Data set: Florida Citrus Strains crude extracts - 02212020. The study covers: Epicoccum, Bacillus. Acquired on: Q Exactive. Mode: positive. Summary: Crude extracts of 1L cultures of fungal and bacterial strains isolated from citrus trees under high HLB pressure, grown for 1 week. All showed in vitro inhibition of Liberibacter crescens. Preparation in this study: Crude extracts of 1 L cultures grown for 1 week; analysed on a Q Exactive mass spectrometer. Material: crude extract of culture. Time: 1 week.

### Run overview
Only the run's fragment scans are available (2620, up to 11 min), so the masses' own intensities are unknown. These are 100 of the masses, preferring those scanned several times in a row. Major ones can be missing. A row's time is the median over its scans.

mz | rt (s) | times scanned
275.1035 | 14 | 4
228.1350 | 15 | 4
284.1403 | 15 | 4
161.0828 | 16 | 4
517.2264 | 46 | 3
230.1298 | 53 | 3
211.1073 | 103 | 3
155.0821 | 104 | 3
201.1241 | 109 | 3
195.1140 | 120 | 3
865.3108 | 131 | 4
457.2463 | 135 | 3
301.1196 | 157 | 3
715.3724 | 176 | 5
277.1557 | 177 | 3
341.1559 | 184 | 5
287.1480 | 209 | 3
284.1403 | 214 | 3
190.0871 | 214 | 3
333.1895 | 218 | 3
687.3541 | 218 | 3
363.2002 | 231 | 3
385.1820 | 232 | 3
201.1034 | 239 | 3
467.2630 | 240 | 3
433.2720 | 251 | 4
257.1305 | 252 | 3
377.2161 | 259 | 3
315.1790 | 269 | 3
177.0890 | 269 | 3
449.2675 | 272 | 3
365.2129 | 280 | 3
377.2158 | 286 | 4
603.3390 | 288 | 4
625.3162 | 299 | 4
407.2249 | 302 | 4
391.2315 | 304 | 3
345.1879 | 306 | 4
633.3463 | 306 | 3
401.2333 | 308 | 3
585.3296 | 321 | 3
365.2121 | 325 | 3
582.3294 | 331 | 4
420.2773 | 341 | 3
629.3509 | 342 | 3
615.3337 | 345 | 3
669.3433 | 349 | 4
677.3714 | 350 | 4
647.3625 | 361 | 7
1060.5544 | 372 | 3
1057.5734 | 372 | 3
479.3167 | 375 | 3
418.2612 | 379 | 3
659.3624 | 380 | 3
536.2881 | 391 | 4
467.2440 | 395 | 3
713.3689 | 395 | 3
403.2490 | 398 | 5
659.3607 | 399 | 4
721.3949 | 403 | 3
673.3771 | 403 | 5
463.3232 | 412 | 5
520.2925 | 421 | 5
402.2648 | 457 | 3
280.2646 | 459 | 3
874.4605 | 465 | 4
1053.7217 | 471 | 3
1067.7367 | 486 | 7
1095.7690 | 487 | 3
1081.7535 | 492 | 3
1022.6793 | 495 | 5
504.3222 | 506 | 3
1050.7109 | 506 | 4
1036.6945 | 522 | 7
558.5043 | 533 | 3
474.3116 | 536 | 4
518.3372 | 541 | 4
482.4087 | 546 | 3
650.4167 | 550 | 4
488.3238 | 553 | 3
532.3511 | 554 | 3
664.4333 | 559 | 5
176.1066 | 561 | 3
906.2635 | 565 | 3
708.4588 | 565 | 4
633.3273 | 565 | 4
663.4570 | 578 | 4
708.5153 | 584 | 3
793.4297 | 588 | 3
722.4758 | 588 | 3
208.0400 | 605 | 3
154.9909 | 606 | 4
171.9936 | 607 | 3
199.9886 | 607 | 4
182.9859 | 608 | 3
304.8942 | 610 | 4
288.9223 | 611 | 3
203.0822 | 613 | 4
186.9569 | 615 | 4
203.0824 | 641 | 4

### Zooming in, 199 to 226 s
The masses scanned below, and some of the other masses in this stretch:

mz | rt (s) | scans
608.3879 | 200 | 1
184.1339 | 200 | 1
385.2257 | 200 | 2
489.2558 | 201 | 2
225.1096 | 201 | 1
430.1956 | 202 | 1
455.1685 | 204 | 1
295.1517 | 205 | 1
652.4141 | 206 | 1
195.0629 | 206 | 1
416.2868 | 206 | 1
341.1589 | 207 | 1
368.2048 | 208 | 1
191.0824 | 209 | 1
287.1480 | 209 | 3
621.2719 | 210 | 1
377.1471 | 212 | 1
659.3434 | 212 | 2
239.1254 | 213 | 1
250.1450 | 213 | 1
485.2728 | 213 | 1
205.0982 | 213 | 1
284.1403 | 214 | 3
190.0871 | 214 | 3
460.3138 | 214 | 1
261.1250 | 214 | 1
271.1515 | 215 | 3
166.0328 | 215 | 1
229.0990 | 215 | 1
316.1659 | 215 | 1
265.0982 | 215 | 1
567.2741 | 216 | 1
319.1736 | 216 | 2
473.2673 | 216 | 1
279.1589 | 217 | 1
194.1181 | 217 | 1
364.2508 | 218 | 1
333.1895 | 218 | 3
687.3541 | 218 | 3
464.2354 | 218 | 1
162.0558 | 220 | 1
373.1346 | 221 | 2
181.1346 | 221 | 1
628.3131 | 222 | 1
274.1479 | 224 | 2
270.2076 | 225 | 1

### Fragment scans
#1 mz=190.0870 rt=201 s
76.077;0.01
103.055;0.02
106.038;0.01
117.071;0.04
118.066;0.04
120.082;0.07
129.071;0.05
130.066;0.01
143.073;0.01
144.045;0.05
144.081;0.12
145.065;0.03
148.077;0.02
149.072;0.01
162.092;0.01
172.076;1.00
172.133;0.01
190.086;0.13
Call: C11H12NO2+; most likely C11H11NO2 as [M+H]+. No structure assigned. (p = 0.85).
Fragment ions:
190.086 = C11H12NO2+ (precursor)
172.076 = C11H10NO+ loss of H2O
144.081 = C10H10N+ loss of CH2O2
144.045 = C9H6NO+ loss of C2H6O
129.071 = C10H9+ loss of CH3NO2
120.082 = C8H10N+ loss of C3H2O2
118.066 = C8H8N+ loss of C3H4O2

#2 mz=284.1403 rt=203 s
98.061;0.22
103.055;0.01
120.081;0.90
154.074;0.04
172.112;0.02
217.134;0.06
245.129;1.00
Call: Ion formula C16H18N3O2+; adduct and structure open. (p = 0.99).
Fragment ions:
245.129 = C14H17N2O2+ loss of C2HN
217.134 = C13H17N2O+ loss of C3HNO
120.081 = C8H10N+
98.061 = C5H8NO+

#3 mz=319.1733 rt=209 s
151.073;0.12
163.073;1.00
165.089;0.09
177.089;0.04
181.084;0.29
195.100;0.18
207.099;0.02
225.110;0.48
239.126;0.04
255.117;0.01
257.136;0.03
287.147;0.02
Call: Tentatively COCN(CO)c1nc(NCO)nc(N(COC)COC)n1 or a related isomer (C11H22N6O5, [M+H]+). (p = 0.52).
Ranked candidates for C11H22N6O5 [M+H]+:
COCN(CO)c1nc(NCO)nc(N(COC)COC)n1: 0.30
COCNc1nc(N(CO)COC)nc(N(CO)COC)n1: 0.24
none of these: 0.46
Fragment ions:
225.110 = C8H13N6O2+
165.089 = C6H9N6+
163.073 = C6H7N6+

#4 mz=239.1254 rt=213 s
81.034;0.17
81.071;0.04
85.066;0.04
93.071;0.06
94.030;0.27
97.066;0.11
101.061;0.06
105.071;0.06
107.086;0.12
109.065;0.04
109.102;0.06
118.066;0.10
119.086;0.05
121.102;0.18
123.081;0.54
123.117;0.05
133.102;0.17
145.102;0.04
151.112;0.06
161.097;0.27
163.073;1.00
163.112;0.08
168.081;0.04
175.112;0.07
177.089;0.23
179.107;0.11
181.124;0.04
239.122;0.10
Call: Tentative composition C11H20NaO4+. Another ion of the same compound would help confirm this. (p = 0.68).
Fragment ions:
181.124 = C11H17O2+
179.107 = C11H15O2+
177.089 = C9H14NaO2+ loss of C2H6O2
163.112 = C11H15O+
163.073 = C8H12NaO2+ loss of C3H8O2
161.097 = C11H13O+
151.112 = C10H15O+
133.102 = C10H13+
123.117 = C9H15+
123.081 = C8H11O+
121.102 = C9H13+
119.086 = C9H11+
109.102 = C8H13+
109.065 = C7H9O+
107.086 = C8H11+
105.071 = C8H9+
101.061 = C5H9O2+
97.066 = C6H9O+
93.071 = C7H9+
81.034 = C5H5O+

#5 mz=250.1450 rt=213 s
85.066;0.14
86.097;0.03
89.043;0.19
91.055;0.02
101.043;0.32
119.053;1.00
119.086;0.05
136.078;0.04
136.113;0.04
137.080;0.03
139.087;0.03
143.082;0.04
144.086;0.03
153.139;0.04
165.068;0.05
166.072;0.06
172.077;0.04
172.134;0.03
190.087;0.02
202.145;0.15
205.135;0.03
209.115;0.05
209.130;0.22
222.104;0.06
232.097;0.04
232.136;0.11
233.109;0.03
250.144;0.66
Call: Ion formula C14H20NO3+; adduct and structure open. Some main peaks are unassigned, so the spectrum may be mixed.

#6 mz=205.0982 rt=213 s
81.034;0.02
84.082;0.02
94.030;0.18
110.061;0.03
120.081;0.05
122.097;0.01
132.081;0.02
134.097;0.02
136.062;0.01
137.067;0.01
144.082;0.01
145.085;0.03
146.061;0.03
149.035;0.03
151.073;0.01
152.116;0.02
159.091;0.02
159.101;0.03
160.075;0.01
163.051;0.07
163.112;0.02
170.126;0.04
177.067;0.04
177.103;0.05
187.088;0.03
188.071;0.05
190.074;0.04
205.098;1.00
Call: C11H13N2O2+; most likely C11H12N2O2 as [M+H]+. No structure assigned. (p = 0.84).
Fragment ions:
205.098 = C11H13N2O2+ (precursor)
190.074 = C10H10N2O2+•
188.071 = C11H10NO2+ loss of NH3
187.088 = C11H11N2O+ loss of H2O
177.103 = C10H13N2O+ loss of CO
177.067 = C9H9N2O2+ loss of C2H4
163.051 = C8H7N2O2+ loss of C3H6
149.035 = C7H5N2O2+ loss of C4H8
146.061 = C9H8NO+ loss of C2H5NO
144.082 = C10H10N+ loss of CH3NO2
134.097 = C9H12N+ loss of C2HNO2
132.081 = C9H10N+ loss of C2H3NO2
122.097 = C8H12N+ loss of C3HNO2
120.081 = C8H10N+ loss of C3H3NO2
110.061 = C6H8NO+ loss of C5H5NO
94.030 = C5H4NO+
84.082 = C5H10N+
81.034 = C5H5O+

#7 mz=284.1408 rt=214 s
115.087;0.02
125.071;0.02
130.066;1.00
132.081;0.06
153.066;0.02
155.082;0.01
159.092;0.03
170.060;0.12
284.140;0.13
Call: [M+H]+ of cyclo(L-Trp-L-Pro) (C16H17N3O2); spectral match. O=C1NC(Cc2c[nH]c3ccccc23)C(=O)N2CCCC12 Stereochemistry is not determined. Compound class: Carboxylic acids and derivatives.
Fragment ions:
284.140 = C16H18N3O2+ (precursor)
170.060 = C11H8NO+
159.092 = C10H11N2+ tryptophan immonium
155.082 = C7H11N2O2+
153.066 = C7H9N2O2+
132.081 = C9H10N+
130.066 = C9H8N+ indolylmethyl (quinolinium)
125.071 = C6H9N2O+
115.087 = C5H11N2O+

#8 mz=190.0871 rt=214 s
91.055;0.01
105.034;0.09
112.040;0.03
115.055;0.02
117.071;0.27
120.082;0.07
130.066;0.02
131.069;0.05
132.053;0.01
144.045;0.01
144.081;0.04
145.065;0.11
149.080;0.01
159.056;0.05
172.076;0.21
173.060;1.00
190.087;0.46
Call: Ion formula C11H12NO2+; adduct and structure open. (p = 1.00).
Fragment ions:
190.087 = C11H12NO2+ (precursor)
173.060 = C11H9O2+ loss of NH3
172.076 = C11H10NO+ loss of H2O
145.065 = C10H9O+ loss of CH3NO
144.081 = C10H10N+ loss of CH2O2
120.082 = C8H10N+ loss of C3H2O2
117.071 = C9H9+ loss of C2H3NO2
105.034 = C7H5O+ loss of C4H7NO

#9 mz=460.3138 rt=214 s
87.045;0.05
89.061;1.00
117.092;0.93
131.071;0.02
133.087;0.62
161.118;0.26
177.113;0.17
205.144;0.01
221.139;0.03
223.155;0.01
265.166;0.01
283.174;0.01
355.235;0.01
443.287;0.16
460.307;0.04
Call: [M+NH4]+ of C20H42O10, probably PEG-10EO, CCOCCOCCOCCOCCOCCOCCOCCOCCOCCO. (p = 0.73). Class: Organooxygen compounds.
Ranked candidates for C20H42O10 [M+NH4]+:
PEG-10EO, CCOCCOCCOCCOCCOCCOCCOCCOCCOCCO: 0.73
none of these: 0.27
Fragment ions:
443.287 = C20H43O10+ loss of NH3
177.113 = C8H17O4+
161.118 = C8H17O3+
133.087 = C6H13O3+
117.092 = C6H13O2+
89.061 = C4H9O2+
87.045 = C4H7O2+

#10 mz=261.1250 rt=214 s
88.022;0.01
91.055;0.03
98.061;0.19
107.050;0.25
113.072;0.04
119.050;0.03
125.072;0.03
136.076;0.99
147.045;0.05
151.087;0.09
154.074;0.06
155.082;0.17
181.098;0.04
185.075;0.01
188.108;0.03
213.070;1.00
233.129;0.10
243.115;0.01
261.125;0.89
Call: [M+H]+ of C14H16N2O3; probably cyclo(tyrosyl-prolyl), O=C1NC(Cc2ccc(O)cc2)C(=O)N2CCCC12 or a near isomer. (p = 0.82). Class: Carboxylic acids and derivatives.
Fragment ions:
261.125 = C14H17N2O3+ (precursor)
233.129 = C13H17N2O2+ loss of CO
155.082 = C7H11N2O2+
151.087 = C8H11N2O+
147.045 = C9H7O2+
136.076 = C8H10NO+
113.072 = C5H9N2O+
107.050 = C7H7O+
98.061 = C5H8NO+

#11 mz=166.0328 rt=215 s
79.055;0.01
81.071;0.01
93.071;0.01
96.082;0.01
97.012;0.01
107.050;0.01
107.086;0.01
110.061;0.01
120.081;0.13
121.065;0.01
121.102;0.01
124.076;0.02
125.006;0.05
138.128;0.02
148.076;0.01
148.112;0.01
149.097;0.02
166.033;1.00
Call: No formula scored well. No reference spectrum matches.

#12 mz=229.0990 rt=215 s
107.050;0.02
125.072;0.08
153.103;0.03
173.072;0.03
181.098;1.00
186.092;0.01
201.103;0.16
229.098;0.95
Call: Tentative composition C13H13N2O2+. Possibly formed in the source.

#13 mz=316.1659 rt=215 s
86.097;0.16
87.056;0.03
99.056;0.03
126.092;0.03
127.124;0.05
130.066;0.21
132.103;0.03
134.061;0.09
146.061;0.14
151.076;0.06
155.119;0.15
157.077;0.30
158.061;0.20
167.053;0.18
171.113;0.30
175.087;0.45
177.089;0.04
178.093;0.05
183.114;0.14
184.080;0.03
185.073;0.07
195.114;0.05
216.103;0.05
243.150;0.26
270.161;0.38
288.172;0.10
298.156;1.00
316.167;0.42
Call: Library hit: CC(C)CC1NC(=O)C2CC3(O)c4ccccc4NC3N2C1=O; C17H21N3O3; [M+H]+. Isomers are not excluded. (Organoheterocyclic compounds / Indoles and derivatives).
Fragment ions:
316.167 = C17H22N3O3+ (precursor)
298.156 = C17H20N3O2+ loss of H2O
288.172 = C16H22N3O2+ loss of CO
270.161 = C16H20N3O+ loss of CH2O2
243.150 = C15H19N2O+ loss of C2H3NO2
195.114 = C10H15N2O2+
183.114 = C9H15N2O2+
175.087 = C10H11N2O+
171.113 = C8H15N2O2+
158.061 = C10H8NO+
157.077 = C10H9N2+
155.119 = C8H15N2O+
146.061 = C9H8NO+
134.061 = C8H8NO+
130.066 = C9H8N+
127.124 = C7H15N2+
126.092 = C7H12NO+
86.097 = C5H12N+

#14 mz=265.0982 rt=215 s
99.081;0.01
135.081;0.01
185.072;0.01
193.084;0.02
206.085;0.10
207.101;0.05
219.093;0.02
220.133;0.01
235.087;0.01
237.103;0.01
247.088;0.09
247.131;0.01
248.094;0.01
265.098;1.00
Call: C16H13N2O2+; most likely C16H12N2O2 as [M+H]+. No structure assigned. (p = 0.93).
Ranked candidates for C16H12N2O2 [M+H]+:
[2-(9H-pyrido[3,4-b]indol-1-yl)furan-3-yl]methanol, OCc1ccoc1-c1nccc2c1[nH]c1ccccc12: 0.21
Perlolyrine, OCc1ccc(-c2nccc3c2[nH]c2ccccc23)o1: 0.21
OCc1ccc(-c2nccc3[nH]c4ccccc4c23)o1: 0.06
none of these: 0.52
Fragment ions:
265.098 = C16H13N2O2+ (precursor)
247.088 = C16H11N2O+ loss of H2O
237.103 = C15H13N2O+ loss of CO
235.087 = C15H11N2O+ loss of CH2O
219.093 = C15H11N2+ loss of CH2O2
206.085 = C14H10N2+•
185.072 = C11H9N2O+ loss of C5H4O

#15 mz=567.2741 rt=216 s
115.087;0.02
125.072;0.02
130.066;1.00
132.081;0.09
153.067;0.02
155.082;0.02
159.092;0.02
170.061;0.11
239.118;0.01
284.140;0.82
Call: Elutes with scan 7, and the two masses fit one molecule, C16H17N3O2, as [M+H]+ there and [2M+H]+ here. The ion is then C32H35N6O4+.
Fragment ions:
284.140 = C16H18N3O2+
170.061 = C11H8NO+
132.081 = C9H10N+
130.066 = C9H8N+

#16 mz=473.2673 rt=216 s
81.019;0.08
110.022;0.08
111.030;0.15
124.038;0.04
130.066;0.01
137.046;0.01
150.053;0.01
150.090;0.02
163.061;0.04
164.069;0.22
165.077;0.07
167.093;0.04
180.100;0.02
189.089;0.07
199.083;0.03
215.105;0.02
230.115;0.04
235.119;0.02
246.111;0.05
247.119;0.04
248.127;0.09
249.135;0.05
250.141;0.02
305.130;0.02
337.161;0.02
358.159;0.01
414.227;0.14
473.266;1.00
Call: Low-mass fragments fit 165.077 C6H13O5+, 163.061 C6H11O5+, 130.066 C9H8N+. Often a marker: 163.061 (hexose oxonium); isomers are possible. No formula scored well. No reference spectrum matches.

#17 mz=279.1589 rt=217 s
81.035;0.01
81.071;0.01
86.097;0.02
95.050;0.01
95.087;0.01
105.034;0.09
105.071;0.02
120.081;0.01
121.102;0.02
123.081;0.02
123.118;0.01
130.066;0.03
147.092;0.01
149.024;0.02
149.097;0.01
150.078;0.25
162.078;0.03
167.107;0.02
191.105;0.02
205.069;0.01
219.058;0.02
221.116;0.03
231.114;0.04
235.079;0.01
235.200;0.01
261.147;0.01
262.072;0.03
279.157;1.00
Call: Low-mass fragments fit 162.078 C7H8N5+, 150.078 C6H8N5+, 149.097 C10H13O+, 130.066 C9H8N+, 123.118 C9H15+, 123.081 C8H11O+, 121.102 C9H13+, 120.081 C8H10N+, 105.071 C8H9+, 86.097 C5H12N+, 81.071 C6H9+. No formula scored well. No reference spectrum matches.

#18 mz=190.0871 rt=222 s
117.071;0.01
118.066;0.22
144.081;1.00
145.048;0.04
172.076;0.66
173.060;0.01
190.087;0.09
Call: [M+H]+ of C11H11NO2; best candidate, uncertain: 2-hydroxy-1-(1H-indol-3-yl)propan-1-one, CC(O)C(=O)c1c[nH]c2ccccc12. (p = 0.51).
Ranked candidates for C11H11NO2 [M+H]+:
2-hydroxy-1-(1H-indol-3-yl)propan-1-one, CC(O)C(=O)c1c[nH]c2ccccc12: 0.51
none of these: 0.49
Fragment ions:
190.087 = C11H12NO2+ (precursor)
172.076 = C11H10NO+ loss of H2O
144.081 = C10H10N+ loss of CH2O2
118.066 = C8H8N+ loss of C3H4O2

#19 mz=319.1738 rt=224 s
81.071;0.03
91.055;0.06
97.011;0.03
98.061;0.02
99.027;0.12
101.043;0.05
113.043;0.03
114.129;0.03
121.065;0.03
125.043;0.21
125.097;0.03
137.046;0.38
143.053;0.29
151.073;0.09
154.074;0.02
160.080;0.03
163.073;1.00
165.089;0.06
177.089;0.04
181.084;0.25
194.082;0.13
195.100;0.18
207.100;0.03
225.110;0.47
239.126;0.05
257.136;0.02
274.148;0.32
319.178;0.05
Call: Tentatively COCN(CO)c1nc(NCO)nc(N(COC)COC)n1 or a related isomer (C11H22N6O5, [M+H]+). This scan alone may not settle the call. (p = 0.51).
Ranked candidates for C11H22N6O5 [M+H]+:
COCN(CO)c1nc(NCO)nc(N(COC)COC)n1: 0.21
COCNc1nc(N(CO)COC)nc(N(CO)COC)n1: 0.17
none of these: 0.62
Fragment ions:
239.126 = C9H15N6O2+
225.110 = C8H13N6O2+
165.089 = C6H9N6+
163.073 = C6H7N6+
137.046 = C5H5N4O+
91.055 = C7H7+

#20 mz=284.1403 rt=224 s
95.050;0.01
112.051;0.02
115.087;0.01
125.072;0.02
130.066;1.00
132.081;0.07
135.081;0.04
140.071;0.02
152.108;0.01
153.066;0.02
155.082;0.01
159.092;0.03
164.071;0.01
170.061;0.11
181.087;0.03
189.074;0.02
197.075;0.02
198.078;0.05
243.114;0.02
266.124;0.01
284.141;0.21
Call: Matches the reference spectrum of cyclo(L-Trp-L-Pro). Formula C16H17N3O2, ion [M+H]+, structure c12ccccc1[nH]cc2CC1NC(=O)C2CCCN2C1=O. Class: Organic acids and derivatives / Carboxylic acids and derivatives.
Fragment ions:
284.141 = C16H18N3O2+ (precursor)
170.061 = C11H8NO+
159.092 = C10H11N2+ tryptophan immonium
155.082 = C7H11N2O2+
153.066 = C7H9N2O2+
132.081 = C9H10N+
130.066 = C9H8N+ indolylmethyl (quinolinium)
125.072 = C6H9N2O+
115.087 = C5H11N2O+

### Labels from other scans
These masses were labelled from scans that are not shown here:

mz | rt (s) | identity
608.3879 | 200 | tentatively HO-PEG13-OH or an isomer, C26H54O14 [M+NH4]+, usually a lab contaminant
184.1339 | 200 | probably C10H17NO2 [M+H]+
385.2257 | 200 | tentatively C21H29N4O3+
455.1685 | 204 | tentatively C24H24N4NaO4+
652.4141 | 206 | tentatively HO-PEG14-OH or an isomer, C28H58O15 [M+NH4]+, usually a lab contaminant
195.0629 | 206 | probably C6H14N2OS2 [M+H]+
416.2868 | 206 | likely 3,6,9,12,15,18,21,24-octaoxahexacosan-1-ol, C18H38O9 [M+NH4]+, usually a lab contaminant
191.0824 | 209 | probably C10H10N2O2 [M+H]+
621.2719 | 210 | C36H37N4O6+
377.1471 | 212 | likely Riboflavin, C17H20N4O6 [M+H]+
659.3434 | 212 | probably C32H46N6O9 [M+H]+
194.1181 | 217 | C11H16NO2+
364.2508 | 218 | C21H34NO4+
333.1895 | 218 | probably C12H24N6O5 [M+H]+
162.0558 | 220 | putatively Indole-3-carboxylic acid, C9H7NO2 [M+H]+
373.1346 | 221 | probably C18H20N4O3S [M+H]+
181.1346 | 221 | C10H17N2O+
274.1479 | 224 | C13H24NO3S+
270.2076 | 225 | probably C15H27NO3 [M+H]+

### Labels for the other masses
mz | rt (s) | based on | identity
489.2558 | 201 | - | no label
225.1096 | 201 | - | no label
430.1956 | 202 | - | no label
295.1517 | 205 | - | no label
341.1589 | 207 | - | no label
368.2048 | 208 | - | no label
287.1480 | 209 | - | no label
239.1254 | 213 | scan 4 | tentatively C11H20NaO4+
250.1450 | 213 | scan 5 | probably C14H20NO3+ (the spectrum may be mixed)
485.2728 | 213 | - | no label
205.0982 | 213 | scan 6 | probably C11H12N2O2 [M+H]+
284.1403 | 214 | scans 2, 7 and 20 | putatively cyclo(L-Trp-L-Pro), C16H17N3O2 [M+H]+
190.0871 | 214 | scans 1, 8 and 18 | tentatively 2-hydroxy-1-(1H-indol-3-yl)propan-1-one, C11H11NO2 [M+H]+
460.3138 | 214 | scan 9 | likely PEG-10EO, C20H42O10 [M+NH4]+, usually a lab contaminant
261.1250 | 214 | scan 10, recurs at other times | likely cyclo(tyrosyl-prolyl) or an isomer, C14H16N2O3 [M+H]+ (perhaps background, or a peak's tail)
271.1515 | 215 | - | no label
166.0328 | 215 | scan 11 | no label
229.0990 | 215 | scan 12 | tentatively C13H13N2O2+
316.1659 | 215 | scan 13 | putatively CC(C)CC1NC(=O)C2CC3(O)c4ccccc4NC3N2C1=O or an isomer, C17H21N3O3 [M+H]+
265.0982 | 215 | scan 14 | probably C16H12N2O2 [M+H]+
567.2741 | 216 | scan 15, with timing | probably [2M+H]+ of the molecule that gives 284.1403 (putatively cyclo(L-Trp-L-Pro))
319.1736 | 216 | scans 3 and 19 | tentatively COCN(CO)c1nc(NCO)nc(N(COC)COC)n1 or an isomer, C11H22N6O5 [M+H]+, usually a lab contaminant
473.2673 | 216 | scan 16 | no label
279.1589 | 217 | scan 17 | no label
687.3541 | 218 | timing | probably [2M+Na]+ of the molecule that gives 333.1895 (C12H24N6O5)
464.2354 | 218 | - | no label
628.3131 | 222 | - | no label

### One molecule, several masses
- At 214 s, 2 masses probably come from one molecule, putatively cyclo(L-Trp-L-Pro) (C16H17N3O2): 284.1403 [M+H]+ and 567.2741 [2M+H]+.
- At 218 s, 2 masses probably come from one molecule, C12H24N6O5: 333.1895 [M+H]+ and 687.3541 [2M+Na]+.